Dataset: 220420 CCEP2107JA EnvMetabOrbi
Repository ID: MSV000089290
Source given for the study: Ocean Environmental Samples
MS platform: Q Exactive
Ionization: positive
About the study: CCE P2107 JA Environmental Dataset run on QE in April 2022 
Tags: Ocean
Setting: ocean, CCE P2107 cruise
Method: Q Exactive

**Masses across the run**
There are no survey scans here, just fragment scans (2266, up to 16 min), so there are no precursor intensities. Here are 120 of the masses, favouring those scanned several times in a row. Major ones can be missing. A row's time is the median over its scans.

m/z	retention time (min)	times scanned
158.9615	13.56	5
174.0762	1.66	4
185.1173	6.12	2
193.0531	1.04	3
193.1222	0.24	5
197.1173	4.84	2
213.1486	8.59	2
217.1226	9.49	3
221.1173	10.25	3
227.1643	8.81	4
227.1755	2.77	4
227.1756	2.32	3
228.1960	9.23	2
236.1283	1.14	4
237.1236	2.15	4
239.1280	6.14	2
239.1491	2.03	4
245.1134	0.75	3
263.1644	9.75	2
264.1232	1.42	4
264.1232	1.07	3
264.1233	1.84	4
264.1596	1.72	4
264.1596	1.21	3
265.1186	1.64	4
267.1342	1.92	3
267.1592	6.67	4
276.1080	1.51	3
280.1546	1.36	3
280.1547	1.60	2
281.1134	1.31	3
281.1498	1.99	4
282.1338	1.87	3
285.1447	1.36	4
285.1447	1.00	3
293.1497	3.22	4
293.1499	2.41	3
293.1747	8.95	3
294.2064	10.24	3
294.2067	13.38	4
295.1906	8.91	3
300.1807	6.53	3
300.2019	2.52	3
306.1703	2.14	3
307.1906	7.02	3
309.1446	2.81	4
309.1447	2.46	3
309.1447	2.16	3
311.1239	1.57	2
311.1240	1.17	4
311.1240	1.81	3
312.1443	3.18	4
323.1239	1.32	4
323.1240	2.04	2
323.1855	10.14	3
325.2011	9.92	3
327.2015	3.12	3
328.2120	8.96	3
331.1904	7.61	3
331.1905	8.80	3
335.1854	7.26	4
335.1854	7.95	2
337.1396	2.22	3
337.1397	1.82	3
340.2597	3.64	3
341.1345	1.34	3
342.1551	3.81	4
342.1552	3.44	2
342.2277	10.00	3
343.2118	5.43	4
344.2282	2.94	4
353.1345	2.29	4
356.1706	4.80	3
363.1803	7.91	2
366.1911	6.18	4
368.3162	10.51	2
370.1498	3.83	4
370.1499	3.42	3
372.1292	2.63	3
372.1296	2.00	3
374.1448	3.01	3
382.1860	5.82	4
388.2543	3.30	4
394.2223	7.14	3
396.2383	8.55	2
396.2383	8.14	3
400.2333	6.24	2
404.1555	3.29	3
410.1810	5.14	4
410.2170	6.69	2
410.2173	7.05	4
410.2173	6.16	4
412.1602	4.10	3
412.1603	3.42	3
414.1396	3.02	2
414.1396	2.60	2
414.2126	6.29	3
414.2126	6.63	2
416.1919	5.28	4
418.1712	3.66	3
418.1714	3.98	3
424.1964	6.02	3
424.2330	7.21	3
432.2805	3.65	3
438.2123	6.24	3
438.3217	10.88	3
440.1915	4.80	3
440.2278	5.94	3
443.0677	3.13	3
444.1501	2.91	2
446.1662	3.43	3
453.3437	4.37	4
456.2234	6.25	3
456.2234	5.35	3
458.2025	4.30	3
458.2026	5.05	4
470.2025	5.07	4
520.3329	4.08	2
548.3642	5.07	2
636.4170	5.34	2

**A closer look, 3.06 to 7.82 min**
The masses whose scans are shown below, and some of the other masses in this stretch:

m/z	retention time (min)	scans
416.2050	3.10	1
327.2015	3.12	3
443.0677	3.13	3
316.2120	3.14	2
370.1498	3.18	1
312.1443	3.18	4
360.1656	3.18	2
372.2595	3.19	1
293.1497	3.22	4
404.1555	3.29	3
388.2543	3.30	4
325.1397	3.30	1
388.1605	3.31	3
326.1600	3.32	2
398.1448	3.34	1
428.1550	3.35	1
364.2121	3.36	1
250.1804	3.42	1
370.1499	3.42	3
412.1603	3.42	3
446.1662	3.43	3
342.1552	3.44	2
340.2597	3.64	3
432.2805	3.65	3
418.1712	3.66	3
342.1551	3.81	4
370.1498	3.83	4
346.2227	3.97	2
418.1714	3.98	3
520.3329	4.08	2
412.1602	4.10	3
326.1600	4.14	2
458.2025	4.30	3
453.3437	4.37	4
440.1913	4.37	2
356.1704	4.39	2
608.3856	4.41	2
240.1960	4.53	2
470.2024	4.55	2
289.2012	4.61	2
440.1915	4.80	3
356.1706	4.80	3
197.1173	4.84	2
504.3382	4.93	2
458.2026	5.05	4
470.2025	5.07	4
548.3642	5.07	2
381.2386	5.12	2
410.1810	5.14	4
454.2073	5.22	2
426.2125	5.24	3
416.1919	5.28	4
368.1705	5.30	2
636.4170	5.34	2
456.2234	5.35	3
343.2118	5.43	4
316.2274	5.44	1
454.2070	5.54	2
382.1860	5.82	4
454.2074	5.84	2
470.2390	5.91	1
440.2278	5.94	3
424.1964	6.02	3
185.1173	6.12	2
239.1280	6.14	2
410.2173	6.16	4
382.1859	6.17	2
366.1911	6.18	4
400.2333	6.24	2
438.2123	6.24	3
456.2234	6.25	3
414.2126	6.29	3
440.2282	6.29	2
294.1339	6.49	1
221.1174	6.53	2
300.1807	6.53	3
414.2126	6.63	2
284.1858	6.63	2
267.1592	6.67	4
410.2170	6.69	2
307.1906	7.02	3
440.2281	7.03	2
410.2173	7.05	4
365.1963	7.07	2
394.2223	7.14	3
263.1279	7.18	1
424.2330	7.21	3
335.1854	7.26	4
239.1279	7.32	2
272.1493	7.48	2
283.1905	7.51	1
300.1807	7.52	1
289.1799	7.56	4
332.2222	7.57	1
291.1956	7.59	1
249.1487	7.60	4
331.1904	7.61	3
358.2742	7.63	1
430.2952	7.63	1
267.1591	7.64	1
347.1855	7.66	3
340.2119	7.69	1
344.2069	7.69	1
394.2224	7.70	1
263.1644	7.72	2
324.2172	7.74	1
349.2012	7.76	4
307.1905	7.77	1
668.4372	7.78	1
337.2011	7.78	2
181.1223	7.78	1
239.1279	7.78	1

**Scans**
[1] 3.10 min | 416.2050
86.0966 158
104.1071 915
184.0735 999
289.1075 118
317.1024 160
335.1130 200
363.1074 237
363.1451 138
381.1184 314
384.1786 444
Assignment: Best ion formula, uncertain: C16H35NO9P+. (p = 0.75).
Fragment ions: 86.0966 C5H12N+; 104.1071 C5H14NO+; 184.0735 C5H15NO4P+; 384.1786 C15H31NO8P+ (loss of CH4O)

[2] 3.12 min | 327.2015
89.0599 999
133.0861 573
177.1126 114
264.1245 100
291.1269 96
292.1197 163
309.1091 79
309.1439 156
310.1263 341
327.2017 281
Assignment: [M+H]+ of C14H30O8; a weak lead is heptaethylene glycol, OCCOCCOCCOCCOCCOCCOCCO or something close to it. (p = 0.68).
Fragment ions: 89.0599 C4H9O2+; 133.0861 C6H13O3+; 177.1126 C8H17O4+; 327.2017 C14H31O8+ precursor
Structure candidates for C14H30O8 [M+H]+, most likely first: heptaethylene glycol, OCCOCCOCCOCCOCCOCCOCCO: 13%; none of these: 87%

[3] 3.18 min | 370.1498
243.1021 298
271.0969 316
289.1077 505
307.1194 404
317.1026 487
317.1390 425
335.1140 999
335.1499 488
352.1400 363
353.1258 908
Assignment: Ion formula C17H24NO8+; adduct and structure open. (p = 0.99).
Fragment ions: 243.1021 C15H15O3+; 271.0969 C16H15O4+; 289.1077 C16H17O5+; 317.1026 C17H17O6+ (loss of 2 H2O + NH3); 352.1400 C17H22NO7+ (loss of H2O)

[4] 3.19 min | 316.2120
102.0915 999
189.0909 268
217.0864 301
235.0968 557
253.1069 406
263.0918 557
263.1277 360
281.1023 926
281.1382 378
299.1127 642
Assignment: Best ion formula, uncertain: C16H30NO5+. Some main peaks are unassigned, so the spectrum may be mixed.

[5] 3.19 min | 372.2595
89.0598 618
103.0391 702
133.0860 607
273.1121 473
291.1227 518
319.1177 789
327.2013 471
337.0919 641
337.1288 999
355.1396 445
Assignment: Ion C16H38NO8+, likely [M+NH4]+ of C16H34O8; structure open. Some main peaks are unassigned, so the spectrum may be mixed.

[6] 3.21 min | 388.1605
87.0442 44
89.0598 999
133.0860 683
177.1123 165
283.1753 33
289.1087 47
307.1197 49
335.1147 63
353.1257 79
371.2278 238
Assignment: Ion C17H26NO9+, likely [M+NH4]+ of C17H22O9; structure open. (p = 0.86).
Fragment ions: 87.0442 C4H7O2+; 89.0598 C4H9O2+; 133.0860 C6H13O3+; 177.1123 C8H17O4+

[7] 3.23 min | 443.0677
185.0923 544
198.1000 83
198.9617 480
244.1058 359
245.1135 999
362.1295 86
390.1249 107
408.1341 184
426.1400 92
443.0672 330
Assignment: Ranked ion formulas (unconfirmed): C18H20ClN2O7S+ 0.32. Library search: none.

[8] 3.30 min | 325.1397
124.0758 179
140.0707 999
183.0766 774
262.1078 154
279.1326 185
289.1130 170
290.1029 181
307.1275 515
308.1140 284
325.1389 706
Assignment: Ion formula C15H21N2O6+; adduct and structure open. This scan alone may not settle the call. (p = 0.96).
Fragment ions: 124.0758 C7H10NO+; 140.0707 C7H10NO2+; 183.0766 C8H11N2O3+; 262.1078 C14H16NO4+ (loss of CH5NO2); 290.1029 C15H16NO5+ (loss of H2O + NH3); 308.1140 C15H18NO6+ (loss of NH3); 325.1389 C15H21N2O6+ precursor

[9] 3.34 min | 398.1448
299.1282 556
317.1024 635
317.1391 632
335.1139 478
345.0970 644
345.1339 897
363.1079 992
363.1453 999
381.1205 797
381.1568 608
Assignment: Ion formula C18H24NO9+; adduct and structure open. (p = 0.95).
Fragment ions: 317.1024 C17H17O6+; 345.0970 C18H17O7+ (loss of 2 H2O + NH3); 363.1079 C18H19O8+ (loss of H2O + NH3)

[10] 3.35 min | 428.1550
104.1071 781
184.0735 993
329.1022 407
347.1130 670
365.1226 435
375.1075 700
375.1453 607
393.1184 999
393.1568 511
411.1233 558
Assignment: Losses from the precursor: H2O + NH3 to 393.1184. Small ions: 104.1071 C5H14NO+. Possible markers: 104.1071 (choline). Ranked ion formulas (unconfirmed): C19H26NO10+ 0.39. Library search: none.

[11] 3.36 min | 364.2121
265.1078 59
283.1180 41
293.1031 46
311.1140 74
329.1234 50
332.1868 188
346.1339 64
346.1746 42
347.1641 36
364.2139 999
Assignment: Ion C20H30NO5+, likely [M+H]+ of C20H29NO5; structure open. (p = 0.77).
Fragment ions: 265.1078 C14H17O5+ (loss of C6H13N); 332.1868 C19H26NO4+ (loss of CH4O); 364.2139 C20H30NO5+ precursor

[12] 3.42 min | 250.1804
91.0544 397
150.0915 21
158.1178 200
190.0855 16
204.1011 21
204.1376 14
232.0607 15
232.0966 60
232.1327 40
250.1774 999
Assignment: Ranked ion formulas (unconfirmed): C15H24NO2+ 0.91. If right, neutral C15H23NO2, [M+H]+. If C15H24NO2+: fragment formulas: 158.1178 C8H16NO2+, 150.0915 C9H12NO+, 91.0544 C7H7+. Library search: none.

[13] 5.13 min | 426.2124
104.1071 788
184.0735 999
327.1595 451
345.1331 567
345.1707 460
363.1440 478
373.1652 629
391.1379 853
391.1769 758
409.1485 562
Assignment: Small ions: 104.1071 C5H14NO+. Possible markers: 104.1071 (choline). Formula: undetermined. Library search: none.

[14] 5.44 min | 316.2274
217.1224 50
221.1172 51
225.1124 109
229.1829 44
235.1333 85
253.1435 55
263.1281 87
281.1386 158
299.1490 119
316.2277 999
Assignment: Best ion formula, uncertain: C20H30NO2+. The call may need more than this one scan.

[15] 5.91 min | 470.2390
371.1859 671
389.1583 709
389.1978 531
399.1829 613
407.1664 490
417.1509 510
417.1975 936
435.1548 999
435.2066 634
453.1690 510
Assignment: Ion formula C23H36NO9+; adduct and structure open. This scan alone may not settle the call.

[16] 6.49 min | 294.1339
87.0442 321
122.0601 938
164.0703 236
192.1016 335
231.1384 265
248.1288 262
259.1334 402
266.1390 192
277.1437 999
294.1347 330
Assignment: Best ion formula, uncertain: C15H20NO5+. This ion alone may not settle the call. (p = 0.63).
Fragment ions: 87.0442 C4H7O2+; 122.0601 C7H8NO+; 164.0703 C9H10NO2+; 192.1016 C11H14NO2+; 248.1288 C14H18NO3+ (loss of CH2O2); 266.1390 C14H20NO4+ (loss of CO); 294.1347 C15H20NO5+ precursor

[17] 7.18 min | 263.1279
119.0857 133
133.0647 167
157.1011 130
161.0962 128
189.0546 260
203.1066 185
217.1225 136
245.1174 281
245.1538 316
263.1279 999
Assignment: Ion formula C15H19O4+; adduct and structure open. (p = 1.00).
Fragment ions: 119.0857 C9H11+; 133.0647 C9H9O+; 157.1011 C12H13+; 161.0962 C11H13O+; 189.0546 C11H9O3+ (loss of C4H10O); 203.1066 C13H15O2+ (loss of C2H4O2); 217.1225 C14H17O2+ (loss of CH2O2); 245.1174 C15H17O3+ (loss of H2O); 263.1279 C15H19O4+ precursor

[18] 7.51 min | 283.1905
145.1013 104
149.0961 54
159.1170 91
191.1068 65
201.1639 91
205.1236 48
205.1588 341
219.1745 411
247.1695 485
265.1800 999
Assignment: Ion formula C16H27O4+; adduct and structure open. (p = 1.00).
Fragment ions: 145.1013 C11H13+; 149.0961 C10H13O+; 201.1639 C15H21+; 205.1588 C14H21O+ (loss of C2H6O3); 219.1745 C15H23O+ (loss of CH2O2 + H2O); 247.1695 C16H23O2+ (loss of 2 H2O); 265.1800 C16H25O3+ (loss of H2O)

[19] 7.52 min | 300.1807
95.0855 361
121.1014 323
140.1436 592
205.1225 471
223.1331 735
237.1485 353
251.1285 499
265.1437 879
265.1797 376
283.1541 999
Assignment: Ion formula C15H26NO5+; adduct and structure open. (p = 1.00).
Fragment ions: 95.0855 C7H11+; 121.1014 C9H13+; 205.1225 C13H17O2+; 223.1331 C13H19O3+ (loss of C2H7NO2); 237.1485 C14H21O3+ (loss of CH5NO2); 251.1285 C14H19O4+; 265.1437 C15H21O4+ (loss of H2O + NH3); 283.1541 C15H23O5+ (loss of NH3)

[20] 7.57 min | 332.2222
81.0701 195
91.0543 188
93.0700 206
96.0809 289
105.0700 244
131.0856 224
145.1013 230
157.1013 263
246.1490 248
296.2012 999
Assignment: Ion formula C20H30NO3+; adduct and structure open. (p = 1.00).
Fragment ions: 81.0701 C6H9+; 91.0543 C7H7+; 93.0700 C7H9+; 96.0809 C6H10N+; 105.0700 C8H9+; 131.0856 C10H11+; 145.1013 C11H13+; 157.1013 C12H13+; 246.1490 C15H20NO2+ (loss of C5H10O); 296.2012 C20H26NO+ (loss of 2 H2O)

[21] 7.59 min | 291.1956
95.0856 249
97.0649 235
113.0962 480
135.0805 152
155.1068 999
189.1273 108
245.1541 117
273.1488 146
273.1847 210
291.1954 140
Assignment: Ion formula C18H27O3+; adduct and structure open. (p = 1.00).
Fragment ions: 95.0856 C7H11+; 97.0649 C6H9O+; 113.0962 C7H13O+; 135.0805 C9H11O+; 155.1068 C9H15O2+; 189.1273 C13H17O+; 245.1541 C16H21O2+ (loss of C2H6O); 273.1847 C18H25O2+ (loss of H2O); 291.1954 C18H27O3+ precursor

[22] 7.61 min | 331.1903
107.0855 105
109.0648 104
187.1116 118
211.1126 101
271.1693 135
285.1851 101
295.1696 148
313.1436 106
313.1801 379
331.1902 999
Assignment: Ion formula C20H27O4+; adduct and structure open. (p = 1.00).
Fragment ions: 107.0855 C8H11+; 109.0648 C7H9O+; 187.1116 C13H15O+; 211.1126 C15H15O+; 271.1693 C18H23O2+ (loss of C2H4O2); 285.1851 C19H25O2+ (loss of CH2O2); 295.1696 C20H23O2+ (loss of 2 H2O); 313.1801 C20H25O3+ (loss of H2O); 331.1902 C20H27O4+ precursor

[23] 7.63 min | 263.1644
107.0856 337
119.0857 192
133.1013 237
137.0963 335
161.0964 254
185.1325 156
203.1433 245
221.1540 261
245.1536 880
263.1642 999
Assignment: Ion formula C16H23O3+; adduct and structure open. (p = 1.00).
Fragment ions: 107.0856 C8H11+; 119.0857 C9H11+; 133.1013 C10H13+; 137.0963 C9H13O+; 161.0964 C11H13O+; 185.1325 C14H17+ (loss of C2H6O3); 203.1433 C14H19O+ (loss of C2H4O2); 221.1540 C14H21O2+ (loss of C2H2O); 245.1536 C16H21O2+ (loss of H2O); 263.1642 C16H23O3+ precursor

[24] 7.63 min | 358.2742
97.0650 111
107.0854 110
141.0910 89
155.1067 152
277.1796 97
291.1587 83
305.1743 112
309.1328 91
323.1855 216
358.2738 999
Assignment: Small ions: 155.1067 C9H15O2+, 141.0910 C8H13O2+, 107.0854 C8H11+, 97.0650 C6H9O+. Formula: undetermined. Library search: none.

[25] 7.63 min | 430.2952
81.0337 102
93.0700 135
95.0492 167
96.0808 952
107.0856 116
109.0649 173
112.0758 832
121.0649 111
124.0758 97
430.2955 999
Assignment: Ion formula C26H40NO4+; adduct and structure open. (p = 1.00).
Fragment ions: 81.0337 C5H5O+; 93.0700 C7H9+; 95.0492 C6H7O+; 96.0808 C6H10N+; 107.0856 C8H11+; 109.0649 C7H9O+; 112.0758 C6H10NO+; 121.0649 C8H9O+; 124.0758 C7H10NO+; 430.2955 C26H40NO4+ precursor

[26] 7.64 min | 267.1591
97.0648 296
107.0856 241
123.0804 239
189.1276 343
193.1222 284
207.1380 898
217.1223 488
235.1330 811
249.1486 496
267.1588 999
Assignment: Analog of Methyl jasmonate (CCC=CCC1C(=O)CCC1CC(=O)OC); mass difference +42.0106, +C2H2O. Formula C15H22O4, [M+H]+. Treat the relationship as a lead only.
Fragment ions: 97.0648 C6H9O+; 107.0856 C8H11+; 123.0804 C8H11O+; 189.1276 C13H17O+ (loss of C2H6O3); 193.1222 C12H17O2+ (loss of C3H6O2); 207.1380 C13H19O2+ (loss of C2H4O2); 217.1223 C14H17O2+; 235.1330 C14H19O3+ (loss of CH4O); 249.1486 C15H21O3+ (loss of H2O); 267.1588 C15H23O4+ precursor

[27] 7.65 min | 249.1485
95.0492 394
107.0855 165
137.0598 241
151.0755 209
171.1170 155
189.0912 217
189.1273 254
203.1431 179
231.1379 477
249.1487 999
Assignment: Ion formula C15H21O3+; adduct and structure open. (p = 1.00). Likely class: Prenol lipids.
Fragment ions: 95.0492 C6H7O+; 107.0855 C8H11+; 137.0598 C8H9O2+; 151.0755 C9H11O2+ (loss of C6H10O); 171.1170 C13H15+ (loss of C2H6O3); 189.0912 C12H13O2+ (loss of C3H8O); 189.1273 C13H17O+ (loss of C2H4O2); 203.1431 C14H19O+ (loss of CH2O2); 231.1379 C15H19O2+ (loss of H2O); 249.1487 C15H21O3+ precursor

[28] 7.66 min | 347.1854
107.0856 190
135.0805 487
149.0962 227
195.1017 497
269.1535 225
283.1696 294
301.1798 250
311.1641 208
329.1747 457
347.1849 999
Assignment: Ion formula C20H27O5+; adduct and structure open. (p = 1.00).
Fragment ions: 107.0856 C8H11+; 135.0805 C9H11O+; 149.0962 C10H13O+; 195.1017 C11H15O3+; 269.1535 C18H21O2+ (loss of C2H6O3); 283.1696 C19H23O2+ (loss of CH2O2 + H2O); 301.1798 C19H25O3+ (loss of CH2O2); 311.1641 C20H23O3+ (loss of 2 H2O); 329.1747 C20H25O4+ (loss of H2O); 347.1849 C20H27O5+ precursor

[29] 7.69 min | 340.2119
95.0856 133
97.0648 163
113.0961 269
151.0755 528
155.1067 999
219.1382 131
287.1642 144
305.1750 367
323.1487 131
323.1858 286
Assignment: Ion C18H30NO5+, likely [M+NH4]+ of C18H26O5; structure open. (p = 0.98).
Fragment ions: 95.0856 C7H11+; 97.0648 C6H9O+; 113.0961 C7H13O+; 151.0755 C9H11O2+; 155.1067 C9H15O2+; 219.1382 C14H19O2+; 287.1642 C18H23O3+ (loss of 2 H2O + NH3); 305.1750 C18H25O4+ (loss of H2O + NH3); 323.1858 C18H27O5+ (loss of NH3)

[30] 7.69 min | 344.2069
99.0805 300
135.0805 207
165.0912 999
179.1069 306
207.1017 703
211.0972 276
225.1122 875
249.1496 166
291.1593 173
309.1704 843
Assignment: Ion C17H30NO6+, likely [M+NH4]+ of C17H26O6; structure open. (p = 0.97).
Fragment ions: 99.0805 C6H11O+; 135.0805 C9H11O+; 165.0912 C10H13O2+; 179.1069 C11H15O2+; 211.0972 C11H15O4+; 225.1122 C12H17O4+; 249.1496 C15H21O3+; 291.1593 C17H23O4+ (loss of 2 H2O + NH3); 309.1704 C17H25O5+ (loss of H2O + NH3)

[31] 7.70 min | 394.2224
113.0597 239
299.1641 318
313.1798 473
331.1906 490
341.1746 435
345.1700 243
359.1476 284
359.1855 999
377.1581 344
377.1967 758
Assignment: Ion C21H32NO6+, likely [M+NH4]+ of C21H28O6; structure open. (p = 0.95).
Fragment ions: 113.0597 C6H9O2+; 299.1641 C19H23O3+; 313.1798 C20H25O3+; 331.1906 C20H27O4+ (loss of CH5NO2); 341.1746 C21H25O4+ (loss of 2 H2O + NH3); 345.1700 C20H25O5+; 359.1855 C21H27O5+ (loss of H2O + NH3); 377.1967 C21H29O6+ (loss of NH3)

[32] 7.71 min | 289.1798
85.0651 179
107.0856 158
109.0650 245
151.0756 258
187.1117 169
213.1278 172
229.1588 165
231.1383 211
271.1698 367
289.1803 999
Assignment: Ion formula C18H25O3+; adduct and structure open. (p = 1.00).
Fragment ions: 85.0651 C5H9O+; 107.0856 C8H11+; 109.0650 C7H9O+; 151.0756 C9H11O2+; 187.1117 C13H15O+; 213.1278 C15H17O+ (loss of C3H8O2); 229.1588 C16H21O+ (loss of C2H4O2); 231.1383 C15H19O2+ (loss of C3H6O); 271.1698 C18H23O2+ (loss of H2O); 289.1803 C18H25O3+ precursor

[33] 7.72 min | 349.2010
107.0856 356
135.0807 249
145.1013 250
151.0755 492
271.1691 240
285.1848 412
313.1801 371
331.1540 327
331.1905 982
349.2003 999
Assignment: Ion C20H29O5+, likely [M+H]+ of C20H28O5; structure open. (p = 0.87).
Fragment ions: 107.0856 C8H11+; 135.0807 C9H11O+; 145.1013 C11H13+; 151.0755 C9H11O2+; 271.1691 C18H23O2+ (loss of C2H6O3); 285.1848 C19H25O2+ (loss of CH2O2 + H2O); 313.1801 C20H25O3+ (loss of 2 H2O); 331.1905 C20H27O4+ (loss of H2O); 349.2003 C20H29O5+ precursor

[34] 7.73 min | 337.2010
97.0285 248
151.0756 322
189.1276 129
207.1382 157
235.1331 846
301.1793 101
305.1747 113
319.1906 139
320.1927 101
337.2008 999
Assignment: Ion formula C19H29O5+; adduct and structure open. (p = 1.00).
Fragment ions: 97.0285 C5H5O2+; 151.0756 C9H11O2+; 189.1276 C13H17O+; 207.1382 C13H19O2+; 235.1331 C14H19O3+; 301.1793 C19H25O3+ (loss of 2 H2O); 305.1747 C18H25O4+ (loss of CH4O); 319.1906 C19H27O4+ (loss of H2O); 337.2008 C19H29O5+ precursor

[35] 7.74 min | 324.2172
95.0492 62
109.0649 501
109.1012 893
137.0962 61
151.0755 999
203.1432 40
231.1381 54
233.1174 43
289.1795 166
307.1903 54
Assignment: Ion formula C18H30NO4+; adduct and structure open. (p = 1.00).
Fragment ions: 95.0492 C6H7O+; 109.0649 C7H9O+; 109.1012 C8H13+; 137.0962 C9H13O+; 151.0755 C9H11O2+; 203.1432 C14H19O+; 231.1381 C15H19O2+; 289.1795 C18H25O3+ (loss of H2O + NH3); 307.1903 C18H27O4+ (loss of NH3)

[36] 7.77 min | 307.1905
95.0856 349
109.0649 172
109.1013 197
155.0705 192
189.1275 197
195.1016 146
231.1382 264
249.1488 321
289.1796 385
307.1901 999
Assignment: Ion formula C18H27O4+; adduct and structure open. (p = 1.00).
Fragment ions: 95.0856 C7H11+; 109.0649 C7H9O+; 109.1013 C8H13+; 155.0705 C8H11O3+; 189.1275 C13H17O+; 195.1016 C11H15O3+; 231.1382 C15H19O2+ (loss of C3H8O2); 249.1488 C15H21O3+ (loss of C3H6O); 289.1796 C18H25O3+ (loss of H2O); 307.1901 C18H27O4+ precursor

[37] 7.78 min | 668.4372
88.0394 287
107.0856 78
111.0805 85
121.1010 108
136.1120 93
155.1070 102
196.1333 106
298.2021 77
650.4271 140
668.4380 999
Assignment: Ion formula C36H62NO10+; adduct and structure open. (p = 0.99).
Fragment ions: 88.0394 C3H6NO2+; 107.0856 C8H11+; 111.0805 C7H11O+; 121.1010 C9H13+; 136.1120 C9H14N+; 155.1070 C9H15O2+; 196.1333 C11H18NO2+; 298.2021 C16H28NO4+; 650.4271 C36H60NO9+ (loss of H2O); 668.4380 C36H62NO10+ precursor

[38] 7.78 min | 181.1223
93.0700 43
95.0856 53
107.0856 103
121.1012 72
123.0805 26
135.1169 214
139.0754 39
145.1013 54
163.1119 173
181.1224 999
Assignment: Dihydroactinidiolide, C11H16O2, [M+H]+, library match (level 2). SMILES CC1(C)CCCC2(C)OC(=O)C=C12. Compound class: Organoheterocyclic compounds / Benzofurans.
Fragment ions: 93.0700 C7H9+ (loss of C4H8O2); 95.0856 C7H11+ (loss of C4H6O2); 107.0856 C8H11+ (loss of C3H6O2); 121.1012 C9H13+ (loss of C2H4O2); 123.0805 C8H11O+ (loss of C3H6O); 135.1169 C10H15+ (loss of CH2O2); 139.0754 C8H11O2+ (loss of C3H6); 145.1013 C11H13+ (loss of 2 H2O); 163.1119 C11H15O+ (loss of H2O); 181.1224 C11H17O2+ precursor

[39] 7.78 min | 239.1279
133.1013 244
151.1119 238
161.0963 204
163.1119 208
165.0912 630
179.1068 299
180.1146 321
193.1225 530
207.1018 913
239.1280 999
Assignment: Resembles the [M+H]+ spectrum of Methyl jasmonate (CCC=CCC1C(=O)CCC1CC(=O)OC, m/z 225.1485); the precursor differs by +O -H2. Ion C13H19O4+, neutral C13H18O4. The formula is firmer than the structure.
Fragment ions: 133.1013 C10H13+; 151.1119 C10H15O+ (loss of C3H4O3); 161.0963 C11H13O+ (loss of C2H6O3); 163.1119 C11H15O+ (loss of C2H4O3); 165.0912 C10H13O2+ (loss of C3H6O2); 179.1068 C11H15O2+ (loss of C2H4O2); 193.1225 C12H17O2+ (loss of CH2O2); 207.1018 C12H15O3+ (loss of CH4O); 239.1280 C13H19O4+ precursor

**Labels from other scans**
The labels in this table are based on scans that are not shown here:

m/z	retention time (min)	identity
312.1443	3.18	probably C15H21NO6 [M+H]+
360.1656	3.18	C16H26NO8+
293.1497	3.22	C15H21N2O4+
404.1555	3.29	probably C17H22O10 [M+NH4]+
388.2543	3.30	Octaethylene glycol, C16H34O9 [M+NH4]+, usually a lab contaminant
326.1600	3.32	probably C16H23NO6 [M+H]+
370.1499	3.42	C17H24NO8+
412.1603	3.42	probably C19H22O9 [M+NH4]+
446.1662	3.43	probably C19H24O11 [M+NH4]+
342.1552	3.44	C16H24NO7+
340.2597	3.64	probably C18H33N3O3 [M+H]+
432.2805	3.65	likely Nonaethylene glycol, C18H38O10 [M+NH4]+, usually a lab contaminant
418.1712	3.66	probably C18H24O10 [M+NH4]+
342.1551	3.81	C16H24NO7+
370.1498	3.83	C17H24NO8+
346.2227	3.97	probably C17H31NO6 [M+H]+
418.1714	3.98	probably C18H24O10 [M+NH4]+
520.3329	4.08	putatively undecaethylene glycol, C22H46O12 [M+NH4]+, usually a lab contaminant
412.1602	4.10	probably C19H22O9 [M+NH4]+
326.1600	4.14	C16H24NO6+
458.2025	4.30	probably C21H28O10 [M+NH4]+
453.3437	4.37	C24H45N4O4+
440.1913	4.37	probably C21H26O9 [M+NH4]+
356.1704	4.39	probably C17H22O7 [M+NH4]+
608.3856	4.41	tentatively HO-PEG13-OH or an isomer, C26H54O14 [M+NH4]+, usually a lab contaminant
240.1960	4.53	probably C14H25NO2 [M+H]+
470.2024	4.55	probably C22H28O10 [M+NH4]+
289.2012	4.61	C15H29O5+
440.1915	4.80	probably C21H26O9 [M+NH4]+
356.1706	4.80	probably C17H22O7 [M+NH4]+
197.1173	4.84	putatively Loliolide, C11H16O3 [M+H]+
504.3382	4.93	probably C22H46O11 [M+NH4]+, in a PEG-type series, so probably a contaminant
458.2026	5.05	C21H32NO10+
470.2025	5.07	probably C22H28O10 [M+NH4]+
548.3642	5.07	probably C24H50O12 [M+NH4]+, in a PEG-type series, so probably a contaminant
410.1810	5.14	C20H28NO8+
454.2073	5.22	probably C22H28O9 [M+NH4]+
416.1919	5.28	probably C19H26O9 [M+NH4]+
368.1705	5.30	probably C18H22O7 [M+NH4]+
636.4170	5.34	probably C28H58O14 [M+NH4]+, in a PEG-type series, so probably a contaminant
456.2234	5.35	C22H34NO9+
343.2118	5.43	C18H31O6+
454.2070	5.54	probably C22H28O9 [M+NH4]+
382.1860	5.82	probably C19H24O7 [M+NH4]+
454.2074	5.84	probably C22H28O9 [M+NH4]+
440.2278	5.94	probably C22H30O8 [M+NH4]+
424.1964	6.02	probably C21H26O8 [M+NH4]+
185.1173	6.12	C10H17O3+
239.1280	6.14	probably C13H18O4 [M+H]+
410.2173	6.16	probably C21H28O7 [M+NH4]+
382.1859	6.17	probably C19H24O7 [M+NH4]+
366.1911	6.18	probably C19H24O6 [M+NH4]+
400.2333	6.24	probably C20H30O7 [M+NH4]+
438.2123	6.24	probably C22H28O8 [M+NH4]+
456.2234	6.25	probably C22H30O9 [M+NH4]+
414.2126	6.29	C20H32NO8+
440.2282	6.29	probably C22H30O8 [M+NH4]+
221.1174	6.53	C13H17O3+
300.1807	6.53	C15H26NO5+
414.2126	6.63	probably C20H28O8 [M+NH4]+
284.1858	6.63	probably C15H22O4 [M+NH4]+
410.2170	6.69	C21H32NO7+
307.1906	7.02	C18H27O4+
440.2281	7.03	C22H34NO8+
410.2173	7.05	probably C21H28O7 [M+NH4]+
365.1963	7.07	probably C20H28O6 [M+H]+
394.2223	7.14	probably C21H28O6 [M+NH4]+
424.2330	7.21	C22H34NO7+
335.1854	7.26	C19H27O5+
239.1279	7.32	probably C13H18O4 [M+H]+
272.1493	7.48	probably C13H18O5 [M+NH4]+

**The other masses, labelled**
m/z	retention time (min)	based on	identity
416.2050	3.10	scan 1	tentatively C16H35NO9P+
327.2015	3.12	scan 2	tentatively heptaethylene glycol or an isomer, C14H30O8 [M+H]+, usually a lab contaminant
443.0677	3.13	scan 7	no label
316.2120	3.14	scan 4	tentatively C16H30NO5+ (the spectrum may be mixed)
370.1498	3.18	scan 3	C17H24NO8+
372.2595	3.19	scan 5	probably C16H34O8 [M+NH4]+ (the spectrum may be mixed)
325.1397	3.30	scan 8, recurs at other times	probably C15H21N2O6+ (perhaps background, or a peak's tail)
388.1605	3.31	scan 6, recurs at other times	probably C17H22O9 [M+NH4]+ (perhaps background, or a peak's tail)
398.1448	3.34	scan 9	C18H24NO9+
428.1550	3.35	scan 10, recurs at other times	no label (perhaps background, or a peak's tail)
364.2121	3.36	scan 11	probably C20H29NO5 [M+H]+
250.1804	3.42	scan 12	no label
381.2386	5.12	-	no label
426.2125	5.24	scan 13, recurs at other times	no label (perhaps background, or a peak's tail)
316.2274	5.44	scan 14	tentatively C20H30NO2+
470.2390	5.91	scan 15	probably C23H36NO9+
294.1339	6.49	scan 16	tentatively C15H20NO5+
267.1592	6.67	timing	probably [M+H]+ of the molecule that gives 284.1858 (C15H22O4)
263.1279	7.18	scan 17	C15H19O4+
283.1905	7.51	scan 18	C16H27O4+
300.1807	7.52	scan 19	C15H26NO5+
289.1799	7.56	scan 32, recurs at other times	C18H25O3+ (perhaps background, or a peak's tail)
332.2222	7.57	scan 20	C20H30NO3+
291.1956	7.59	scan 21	C18H27O3+
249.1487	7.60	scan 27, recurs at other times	C15H21O3+ (perhaps background, or a peak's tail)
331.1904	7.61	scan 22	C20H27O4+
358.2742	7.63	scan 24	no label
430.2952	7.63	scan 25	C26H40NO4+
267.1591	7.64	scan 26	probably C15H22O4 [M+H]+
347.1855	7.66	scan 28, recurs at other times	C20H27O5+ (perhaps background, or a peak's tail)
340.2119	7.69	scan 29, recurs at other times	probably C18H26O5 [M+NH4]+ (perhaps background, or a peak's tail)
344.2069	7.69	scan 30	probably C17H26O6 [M+NH4]+
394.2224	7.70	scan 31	probably C21H28O6 [M+NH4]+
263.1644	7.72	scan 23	C16H23O3+
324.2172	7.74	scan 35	C18H30NO4+
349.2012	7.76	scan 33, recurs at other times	probably C20H28O5 [M+H]+ (perhaps background, or a peak's tail)
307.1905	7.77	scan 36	C18H27O4+
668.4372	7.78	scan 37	C36H62NO10+
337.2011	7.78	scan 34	C19H29O5+
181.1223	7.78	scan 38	putatively Dihydroactinidiolide, C11H16O2 [M+H]+
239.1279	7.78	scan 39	probably C13H18O4 [M+H]+

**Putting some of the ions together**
- At 6.63 min, 2 masses probably come from one molecule, C15H22O4: 284.1858 [M+NH4]+ and 267.1592 [M+H]+.